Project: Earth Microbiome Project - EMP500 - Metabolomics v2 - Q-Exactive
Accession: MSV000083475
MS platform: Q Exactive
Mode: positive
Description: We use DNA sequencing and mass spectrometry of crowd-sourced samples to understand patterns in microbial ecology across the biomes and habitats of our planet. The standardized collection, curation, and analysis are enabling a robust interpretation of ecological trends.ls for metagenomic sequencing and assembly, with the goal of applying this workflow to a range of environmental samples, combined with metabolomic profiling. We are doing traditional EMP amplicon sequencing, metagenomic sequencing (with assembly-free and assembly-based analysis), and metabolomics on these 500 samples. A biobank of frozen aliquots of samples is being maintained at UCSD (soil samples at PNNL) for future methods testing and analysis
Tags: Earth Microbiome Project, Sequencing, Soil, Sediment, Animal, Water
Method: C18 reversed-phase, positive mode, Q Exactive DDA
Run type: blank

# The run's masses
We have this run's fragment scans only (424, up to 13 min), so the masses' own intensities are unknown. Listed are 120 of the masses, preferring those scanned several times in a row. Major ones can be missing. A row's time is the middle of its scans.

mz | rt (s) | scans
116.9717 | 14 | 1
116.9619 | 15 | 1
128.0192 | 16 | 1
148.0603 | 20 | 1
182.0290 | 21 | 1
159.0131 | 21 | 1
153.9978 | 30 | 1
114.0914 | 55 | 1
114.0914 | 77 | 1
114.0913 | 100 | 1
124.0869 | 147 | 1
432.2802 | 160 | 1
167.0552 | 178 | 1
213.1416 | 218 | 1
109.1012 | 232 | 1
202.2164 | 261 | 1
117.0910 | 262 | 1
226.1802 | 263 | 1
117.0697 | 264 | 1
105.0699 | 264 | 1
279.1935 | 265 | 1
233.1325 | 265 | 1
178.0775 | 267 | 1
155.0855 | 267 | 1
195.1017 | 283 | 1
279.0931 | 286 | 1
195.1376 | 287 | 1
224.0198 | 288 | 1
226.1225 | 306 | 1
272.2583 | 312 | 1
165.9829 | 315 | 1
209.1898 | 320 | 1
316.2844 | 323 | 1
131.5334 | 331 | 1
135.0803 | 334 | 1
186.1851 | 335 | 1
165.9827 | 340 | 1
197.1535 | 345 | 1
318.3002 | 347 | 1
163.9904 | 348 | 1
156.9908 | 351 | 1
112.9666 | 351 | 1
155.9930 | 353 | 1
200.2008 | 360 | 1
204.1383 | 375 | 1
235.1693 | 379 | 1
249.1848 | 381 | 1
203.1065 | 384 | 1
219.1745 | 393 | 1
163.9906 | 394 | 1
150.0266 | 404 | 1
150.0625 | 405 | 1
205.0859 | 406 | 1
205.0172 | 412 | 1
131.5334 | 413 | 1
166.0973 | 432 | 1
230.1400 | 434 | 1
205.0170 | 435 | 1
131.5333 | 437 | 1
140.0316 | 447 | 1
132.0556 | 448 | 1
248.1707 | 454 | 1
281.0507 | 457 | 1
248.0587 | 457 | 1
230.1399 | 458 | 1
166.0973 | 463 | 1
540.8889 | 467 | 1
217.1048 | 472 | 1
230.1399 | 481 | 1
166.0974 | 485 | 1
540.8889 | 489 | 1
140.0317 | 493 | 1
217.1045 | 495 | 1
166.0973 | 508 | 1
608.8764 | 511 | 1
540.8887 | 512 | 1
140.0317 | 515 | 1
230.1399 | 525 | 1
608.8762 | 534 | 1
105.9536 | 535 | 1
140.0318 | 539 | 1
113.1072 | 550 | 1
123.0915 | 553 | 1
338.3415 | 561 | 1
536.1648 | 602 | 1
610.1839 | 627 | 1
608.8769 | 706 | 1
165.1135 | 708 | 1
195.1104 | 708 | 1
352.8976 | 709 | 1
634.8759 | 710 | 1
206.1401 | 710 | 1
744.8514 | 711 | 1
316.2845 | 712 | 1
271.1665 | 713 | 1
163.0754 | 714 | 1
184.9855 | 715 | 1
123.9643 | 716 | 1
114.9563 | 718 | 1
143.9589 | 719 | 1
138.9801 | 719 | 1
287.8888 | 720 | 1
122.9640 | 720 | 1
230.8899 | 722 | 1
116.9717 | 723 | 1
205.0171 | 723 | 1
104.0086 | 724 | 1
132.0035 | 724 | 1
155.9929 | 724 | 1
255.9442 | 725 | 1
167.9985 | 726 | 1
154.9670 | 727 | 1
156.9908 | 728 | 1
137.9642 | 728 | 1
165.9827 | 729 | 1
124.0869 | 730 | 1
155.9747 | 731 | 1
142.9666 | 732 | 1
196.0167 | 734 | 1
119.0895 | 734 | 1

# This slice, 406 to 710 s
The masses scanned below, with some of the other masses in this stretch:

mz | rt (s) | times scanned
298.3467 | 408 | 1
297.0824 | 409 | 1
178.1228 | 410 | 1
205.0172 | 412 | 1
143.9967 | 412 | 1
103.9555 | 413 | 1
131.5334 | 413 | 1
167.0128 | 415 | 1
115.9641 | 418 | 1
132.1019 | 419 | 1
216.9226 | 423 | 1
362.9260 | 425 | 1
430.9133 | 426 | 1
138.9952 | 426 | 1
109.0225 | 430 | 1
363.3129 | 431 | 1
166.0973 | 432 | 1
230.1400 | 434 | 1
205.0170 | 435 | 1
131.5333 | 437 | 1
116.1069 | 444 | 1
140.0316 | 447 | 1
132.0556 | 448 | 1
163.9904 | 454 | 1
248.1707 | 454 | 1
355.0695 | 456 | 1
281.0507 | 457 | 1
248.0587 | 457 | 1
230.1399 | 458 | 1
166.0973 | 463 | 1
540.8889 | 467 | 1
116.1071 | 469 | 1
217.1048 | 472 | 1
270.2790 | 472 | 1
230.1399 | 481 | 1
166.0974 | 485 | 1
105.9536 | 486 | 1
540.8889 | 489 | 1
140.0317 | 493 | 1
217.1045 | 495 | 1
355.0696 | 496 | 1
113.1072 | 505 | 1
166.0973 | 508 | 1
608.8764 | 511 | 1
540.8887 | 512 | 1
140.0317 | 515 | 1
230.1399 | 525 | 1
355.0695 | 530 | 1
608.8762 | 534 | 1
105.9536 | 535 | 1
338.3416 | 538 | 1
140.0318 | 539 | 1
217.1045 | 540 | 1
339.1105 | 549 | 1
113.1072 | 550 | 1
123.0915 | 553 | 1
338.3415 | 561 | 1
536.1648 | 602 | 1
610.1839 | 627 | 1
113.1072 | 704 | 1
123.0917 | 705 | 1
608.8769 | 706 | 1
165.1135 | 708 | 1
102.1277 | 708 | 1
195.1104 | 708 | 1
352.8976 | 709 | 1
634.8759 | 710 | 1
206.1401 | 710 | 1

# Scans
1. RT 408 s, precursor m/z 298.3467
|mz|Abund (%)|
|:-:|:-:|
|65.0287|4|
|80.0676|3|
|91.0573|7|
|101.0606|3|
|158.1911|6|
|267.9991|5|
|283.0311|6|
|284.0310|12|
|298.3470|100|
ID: Ion formula probably C20H44N+. A better scan would help confirm this.

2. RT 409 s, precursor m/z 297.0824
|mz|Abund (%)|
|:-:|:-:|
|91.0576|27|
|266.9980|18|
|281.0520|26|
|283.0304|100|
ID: Reads as iron adduct ion (FeC10H25O4S+).

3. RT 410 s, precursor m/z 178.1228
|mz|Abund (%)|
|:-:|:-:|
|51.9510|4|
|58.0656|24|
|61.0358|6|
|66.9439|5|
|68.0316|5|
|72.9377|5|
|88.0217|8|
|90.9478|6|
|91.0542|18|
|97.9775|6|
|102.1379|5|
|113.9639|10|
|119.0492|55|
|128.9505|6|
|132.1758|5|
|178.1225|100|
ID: The ion is C11H16NO+. A better scan would help confirm this.
Annotated peaks: 58.0656: C3H8N+; 91.0542: C7H7+ (C4H9NO lost); 119.0492: C8H7O+ (C3H9N lost); 178.1225: C11H16NO+ (precursor)
Structure candidates for C11H16NO [M]+, most likely first: (2-formylphenyl)methyl-trimethylazanium, C[N+](C)(C)Cc1ccccc1C=O: 0.25; trimethyl(phenacyl)azanium, C[N+](C)(C)CC(=O)c1ccccc1: 0.15; (3-formylphenyl)methyl-trimethylazanium, C[N+](C)(C)Cc1cccc(C=O)c1: 0.09; (4-formylphenyl)methyl-trimethylazanium, C[N+](C)(C)Cc1ccc(C=O)cc1: 0.06; something else: 0.45

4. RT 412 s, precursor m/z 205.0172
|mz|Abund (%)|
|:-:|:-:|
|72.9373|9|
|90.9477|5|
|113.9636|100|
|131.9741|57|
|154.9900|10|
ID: Likely inorganic or metal-containing ion.

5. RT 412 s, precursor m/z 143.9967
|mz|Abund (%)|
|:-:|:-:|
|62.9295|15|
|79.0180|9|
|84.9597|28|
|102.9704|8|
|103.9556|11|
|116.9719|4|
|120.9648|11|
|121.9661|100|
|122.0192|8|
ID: Likely inorganic or metal-containing ion.

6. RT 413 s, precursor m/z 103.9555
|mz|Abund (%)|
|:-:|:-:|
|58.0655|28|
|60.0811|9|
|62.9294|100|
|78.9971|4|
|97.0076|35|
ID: No confident formula. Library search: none.

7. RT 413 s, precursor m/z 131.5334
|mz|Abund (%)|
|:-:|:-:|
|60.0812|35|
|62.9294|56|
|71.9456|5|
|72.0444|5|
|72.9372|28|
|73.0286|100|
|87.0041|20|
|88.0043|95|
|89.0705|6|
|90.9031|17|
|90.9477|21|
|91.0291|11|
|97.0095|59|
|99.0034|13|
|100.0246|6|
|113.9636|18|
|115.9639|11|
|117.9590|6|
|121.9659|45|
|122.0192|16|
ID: No confident formula. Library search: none.

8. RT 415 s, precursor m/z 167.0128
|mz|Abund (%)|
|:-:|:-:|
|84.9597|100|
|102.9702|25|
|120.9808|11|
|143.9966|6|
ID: Likely inorganic or metal-containing ion.

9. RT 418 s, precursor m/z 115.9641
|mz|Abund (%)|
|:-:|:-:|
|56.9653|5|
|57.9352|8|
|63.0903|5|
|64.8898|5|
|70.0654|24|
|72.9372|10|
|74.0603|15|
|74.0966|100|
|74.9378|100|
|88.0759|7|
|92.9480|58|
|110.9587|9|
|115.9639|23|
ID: Likely inorganic or metal-containing ion.

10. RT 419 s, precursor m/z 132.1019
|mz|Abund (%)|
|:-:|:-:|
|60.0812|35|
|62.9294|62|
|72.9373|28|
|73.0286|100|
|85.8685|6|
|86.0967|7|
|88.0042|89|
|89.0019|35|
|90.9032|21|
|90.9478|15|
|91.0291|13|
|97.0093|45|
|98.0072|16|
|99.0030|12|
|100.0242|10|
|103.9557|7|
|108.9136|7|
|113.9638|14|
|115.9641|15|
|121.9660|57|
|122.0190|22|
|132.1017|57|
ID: The ion is C6H14NO2+. Much of the strong signal is not assigned to this ion.

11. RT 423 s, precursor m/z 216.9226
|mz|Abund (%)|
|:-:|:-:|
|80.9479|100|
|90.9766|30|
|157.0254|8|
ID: Reads as salt cluster ion (C2H2O4ClNa4+).

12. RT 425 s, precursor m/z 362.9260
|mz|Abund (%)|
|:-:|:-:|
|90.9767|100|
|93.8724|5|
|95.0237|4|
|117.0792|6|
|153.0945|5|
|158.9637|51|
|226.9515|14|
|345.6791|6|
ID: Likely salt cluster ion.

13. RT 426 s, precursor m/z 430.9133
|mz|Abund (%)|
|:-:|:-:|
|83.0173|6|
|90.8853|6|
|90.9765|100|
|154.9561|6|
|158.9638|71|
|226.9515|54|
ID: Likely salt cluster ion.

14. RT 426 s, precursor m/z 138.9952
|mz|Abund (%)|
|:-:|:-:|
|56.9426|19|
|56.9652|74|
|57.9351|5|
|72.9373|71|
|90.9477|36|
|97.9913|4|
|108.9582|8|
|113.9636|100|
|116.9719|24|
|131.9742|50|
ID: Likely inorganic or metal-containing ion.

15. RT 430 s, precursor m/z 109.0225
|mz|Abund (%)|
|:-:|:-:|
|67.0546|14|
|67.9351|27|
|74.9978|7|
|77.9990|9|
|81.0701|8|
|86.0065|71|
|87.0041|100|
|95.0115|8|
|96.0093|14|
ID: No confident formula. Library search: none.

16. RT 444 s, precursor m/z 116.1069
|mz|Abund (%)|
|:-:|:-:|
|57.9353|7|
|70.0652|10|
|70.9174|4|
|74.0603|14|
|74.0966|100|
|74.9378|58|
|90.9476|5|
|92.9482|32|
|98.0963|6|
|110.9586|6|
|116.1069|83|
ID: The ion is C6H14NO+.
Annotated peaks: 70.0652: C4H8N+ (C2H6O lost); 74.0603: C3H8NO+ (C3H6 lost); 74.0966: C4H12N+ (C2H2O lost); 98.0963: C6H12N+ (H2O lost); 116.1069: C6H14NO+ (precursor)

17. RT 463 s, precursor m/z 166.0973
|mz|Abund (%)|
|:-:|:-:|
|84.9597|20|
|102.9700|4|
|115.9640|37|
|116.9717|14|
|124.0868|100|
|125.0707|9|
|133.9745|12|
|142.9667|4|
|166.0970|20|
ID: C8H12N3O+; most likely C8H11N3O as [M+H]+. No structure assigned.
Annotated peaks: 124.0868: C6H10N3+ (C2H2O lost); 125.0707: C6H9N2O+ (C2H3N lost); 166.0970: C8H12N3O+ (precursor)

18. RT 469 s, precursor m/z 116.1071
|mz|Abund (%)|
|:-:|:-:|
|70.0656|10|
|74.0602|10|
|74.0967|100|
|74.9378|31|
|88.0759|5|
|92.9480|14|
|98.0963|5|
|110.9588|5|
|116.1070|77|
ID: The ion is C6H14NO+.
Annotated peaks: 70.0656: C4H8N+ (C2H6O lost); 74.0602: C3H8NO+ (C3H6 lost); 74.0967: C4H12N+ (C2H2O lost); 88.0759: C4H10NO+ (C2H4 lost); 98.0963: C6H12N+ (H2O lost); 116.1070: C6H14NO+ (precursor)

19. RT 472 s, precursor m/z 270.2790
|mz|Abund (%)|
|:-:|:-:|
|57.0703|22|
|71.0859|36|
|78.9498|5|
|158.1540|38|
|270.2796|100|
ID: C17H36NO+; most likely C17H35NO as [M+H]+. No structure assigned.
Annotated peaks: 57.0703: C4H9+; 71.0859: C5H11+; 158.1540: C9H20NO+; 270.2796: C17H36NO+ (precursor)
Structure candidates for C17H35NO [M+H]+, most likely first: N,N-bis(2-ethylhexyl)formamide, CCCCC(CC)CN(C=O)CC(CC)CCCC: 0.28; N,N-dioctylformamide, CCCCCCCCN(C=O)CCCCCCCC: 0.06; N-octylnonanamide, CCCCCCCCNC(=O)CCCCCCCC: 0.04; something else: 0.62

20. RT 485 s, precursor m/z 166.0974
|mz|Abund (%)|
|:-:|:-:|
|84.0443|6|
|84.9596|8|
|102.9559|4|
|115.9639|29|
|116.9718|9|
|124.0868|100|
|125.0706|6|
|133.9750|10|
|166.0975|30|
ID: C8H12N3O+; most likely C8H11N3O as [M+H]+. No structure assigned.
Annotated peaks: 84.0443: C4H6NO+ (C4H6N2 lost); 124.0868: C6H10N3+ (C2H2O lost); 125.0706: C6H9N2O+ (C2H3N lost); 166.0975: C8H12N3O+ (precursor)

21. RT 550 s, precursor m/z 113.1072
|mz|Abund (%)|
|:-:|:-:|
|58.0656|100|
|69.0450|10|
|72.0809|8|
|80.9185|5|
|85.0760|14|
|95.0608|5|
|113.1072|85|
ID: C6H13N2+; most likely C6H12N2 as [M+H]+. No structure assigned. Class: Organonitrogen compounds.
Annotated peaks: 58.0656: C3H8N+ (C3H5N lost); 69.0450: C3H5N2+ (C3H8 lost); 72.0809: C4H10N+ (C2H3N lost); 85.0760: C4H9N2+ (C2H4 lost); 113.1072: C6H13N2+ (precursor)
Structure candidates for C6H13N2 [M]+, most likely first: cyanomethyl-ethyl-dimethylazanium, CC[N+](C)(C)CC#N: 0.15; something else: 0.85

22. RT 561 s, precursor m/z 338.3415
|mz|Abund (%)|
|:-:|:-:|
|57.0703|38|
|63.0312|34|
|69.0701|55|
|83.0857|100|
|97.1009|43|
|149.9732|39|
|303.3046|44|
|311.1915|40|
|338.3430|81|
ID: The ion is C22H44NO+.
Annotated peaks: 57.0703: C4H9+; 69.0701: C5H9+; 83.0857: C6H11+; 97.1009: C7H13+; 303.3046: C22H39+ (H2O + NH3 lost); 338.3430: C22H44NO+ (precursor)

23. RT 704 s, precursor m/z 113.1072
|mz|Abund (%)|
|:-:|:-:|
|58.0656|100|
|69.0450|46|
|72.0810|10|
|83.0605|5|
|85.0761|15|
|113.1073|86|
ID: C6H13N2+; most likely C6H12N2 as [M+H]+. No structure assigned. Class: Organonitrogen compounds.
Annotated peaks: 58.0656: C3H8N+ (C3H5N lost); 69.0450: C3H5N2+ (C3H8 lost); 72.0810: C4H10N+ (C2H3N lost); 83.0605: C4H7N2+ (C2H6 lost); 85.0761: C4H9N2+ (C2H4 lost); 113.1073: C6H13N2+ (precursor)
Structure candidates for C6H13N2 [M]+, most likely first: cyanomethyl-ethyl-dimethylazanium, CC[N+](C)(C)CC#N: 0.15; something else: 0.85

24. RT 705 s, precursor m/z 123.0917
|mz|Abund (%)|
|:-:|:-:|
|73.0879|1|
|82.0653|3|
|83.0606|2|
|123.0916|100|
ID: The ion is C7H11N2+.
Annotated peaks: 82.0653: C5H8N+ (C2H3N lost); 83.0606: C4H7N2+ (C3H4 lost); 123.0916: C7H11N2+ (precursor)

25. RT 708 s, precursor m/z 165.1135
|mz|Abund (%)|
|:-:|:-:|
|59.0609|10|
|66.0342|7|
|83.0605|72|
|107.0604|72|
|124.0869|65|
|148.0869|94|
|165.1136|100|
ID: The ion is C8H13N4+.
Annotated peaks: 59.0609: C2H7N2+; 66.0342: C4H4N+ (C4H9N3 lost); 83.0605: C4H7N2+ (C4H6N2 lost); 107.0604: C6H7N2+ (C2H6N2 lost); 124.0869: C6H10N3+ (C2H3N lost); 148.0869: C8H10N3+ (NH3 lost); 165.1136: C8H13N4+ (precursor)

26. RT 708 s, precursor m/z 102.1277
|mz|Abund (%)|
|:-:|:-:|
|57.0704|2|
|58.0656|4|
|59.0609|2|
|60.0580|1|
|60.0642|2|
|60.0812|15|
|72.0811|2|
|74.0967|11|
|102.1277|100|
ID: The ion is C6H16N+. Class: Organonitrogen compounds.
Annotated peaks: 57.0704: C4H9+ (C2H7N lost); 58.0656: C3H8N+ (C3H8 lost); 60.0812: C3H10N+ (C3H6 lost); 72.0811: C4H10N+ (C2H6 lost); 74.0967: C4H12N+ (C2H4 lost); 102.1277: C6H16N+ (precursor)

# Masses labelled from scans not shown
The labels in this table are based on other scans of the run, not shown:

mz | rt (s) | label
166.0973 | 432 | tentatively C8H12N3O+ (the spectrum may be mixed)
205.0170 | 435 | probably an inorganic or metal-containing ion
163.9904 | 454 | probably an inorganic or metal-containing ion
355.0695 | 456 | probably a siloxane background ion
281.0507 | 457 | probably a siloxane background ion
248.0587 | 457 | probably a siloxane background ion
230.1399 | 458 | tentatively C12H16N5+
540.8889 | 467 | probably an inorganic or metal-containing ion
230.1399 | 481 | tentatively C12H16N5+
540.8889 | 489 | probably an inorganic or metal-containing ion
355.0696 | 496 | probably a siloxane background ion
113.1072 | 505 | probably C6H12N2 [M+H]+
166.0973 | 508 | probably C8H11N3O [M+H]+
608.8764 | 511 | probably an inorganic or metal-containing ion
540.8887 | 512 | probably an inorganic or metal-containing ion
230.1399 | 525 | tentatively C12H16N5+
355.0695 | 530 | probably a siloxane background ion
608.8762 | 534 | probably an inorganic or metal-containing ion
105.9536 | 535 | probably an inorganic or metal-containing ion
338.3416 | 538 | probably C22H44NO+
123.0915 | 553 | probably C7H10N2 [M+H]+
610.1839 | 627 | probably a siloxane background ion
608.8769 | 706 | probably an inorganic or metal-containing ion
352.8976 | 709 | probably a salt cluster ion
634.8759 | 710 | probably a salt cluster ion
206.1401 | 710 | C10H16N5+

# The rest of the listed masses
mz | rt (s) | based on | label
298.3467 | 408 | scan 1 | tentatively C20H44N+
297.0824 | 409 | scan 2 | probably an iron adduct ion
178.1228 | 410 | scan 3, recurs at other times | probably C11H16NO+ (perhaps background, or a peak's tail)
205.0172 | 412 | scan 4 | probably an inorganic or metal-containing ion
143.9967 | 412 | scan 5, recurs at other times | probably an inorganic or metal-containing ion (perhaps background, or a peak's tail)
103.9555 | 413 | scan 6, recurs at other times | no label (perhaps background, or a peak's tail)
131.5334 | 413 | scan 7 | no label
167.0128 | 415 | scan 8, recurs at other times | probably an inorganic or metal-containing ion (perhaps background, or a peak's tail)
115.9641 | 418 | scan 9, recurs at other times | probably an inorganic or metal-containing ion (perhaps background, or a peak's tail)
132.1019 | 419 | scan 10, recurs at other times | probably C6H14NO2+ (the spectrum may be mixed) (perhaps background, or a peak's tail)
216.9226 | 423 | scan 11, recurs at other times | probably a salt cluster ion (perhaps background, or a peak's tail)
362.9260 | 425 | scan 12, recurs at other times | probably a salt cluster ion (perhaps background, or a peak's tail)
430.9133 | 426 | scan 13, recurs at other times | probably a salt cluster ion (perhaps background, or a peak's tail)
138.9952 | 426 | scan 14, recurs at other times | probably an inorganic or metal-containing ion (perhaps background, or a peak's tail)
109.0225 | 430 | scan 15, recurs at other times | no label (perhaps background, or a peak's tail)
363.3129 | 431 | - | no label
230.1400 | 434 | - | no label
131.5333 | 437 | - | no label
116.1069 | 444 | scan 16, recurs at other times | C6H14NO+ (perhaps background, or a peak's tail)
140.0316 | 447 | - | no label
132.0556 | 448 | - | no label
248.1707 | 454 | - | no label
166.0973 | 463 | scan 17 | probably C8H11N3O [M+H]+
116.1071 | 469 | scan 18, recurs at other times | C6H14NO+ (perhaps background, or a peak's tail)
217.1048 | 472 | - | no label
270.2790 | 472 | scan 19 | probably C17H35NO [M+H]+
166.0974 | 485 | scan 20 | probably C8H11N3O [M+H]+
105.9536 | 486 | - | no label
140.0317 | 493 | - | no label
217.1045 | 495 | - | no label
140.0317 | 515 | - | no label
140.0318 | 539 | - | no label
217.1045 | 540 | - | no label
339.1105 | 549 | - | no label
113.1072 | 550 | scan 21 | probably C6H12N2 [M+H]+
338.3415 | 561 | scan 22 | C22H44NO+
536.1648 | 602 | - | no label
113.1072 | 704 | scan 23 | probably C6H12N2 [M+H]+
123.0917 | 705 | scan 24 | C7H11N2+
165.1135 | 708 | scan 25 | C8H13N4+
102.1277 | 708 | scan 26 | C6H16N+
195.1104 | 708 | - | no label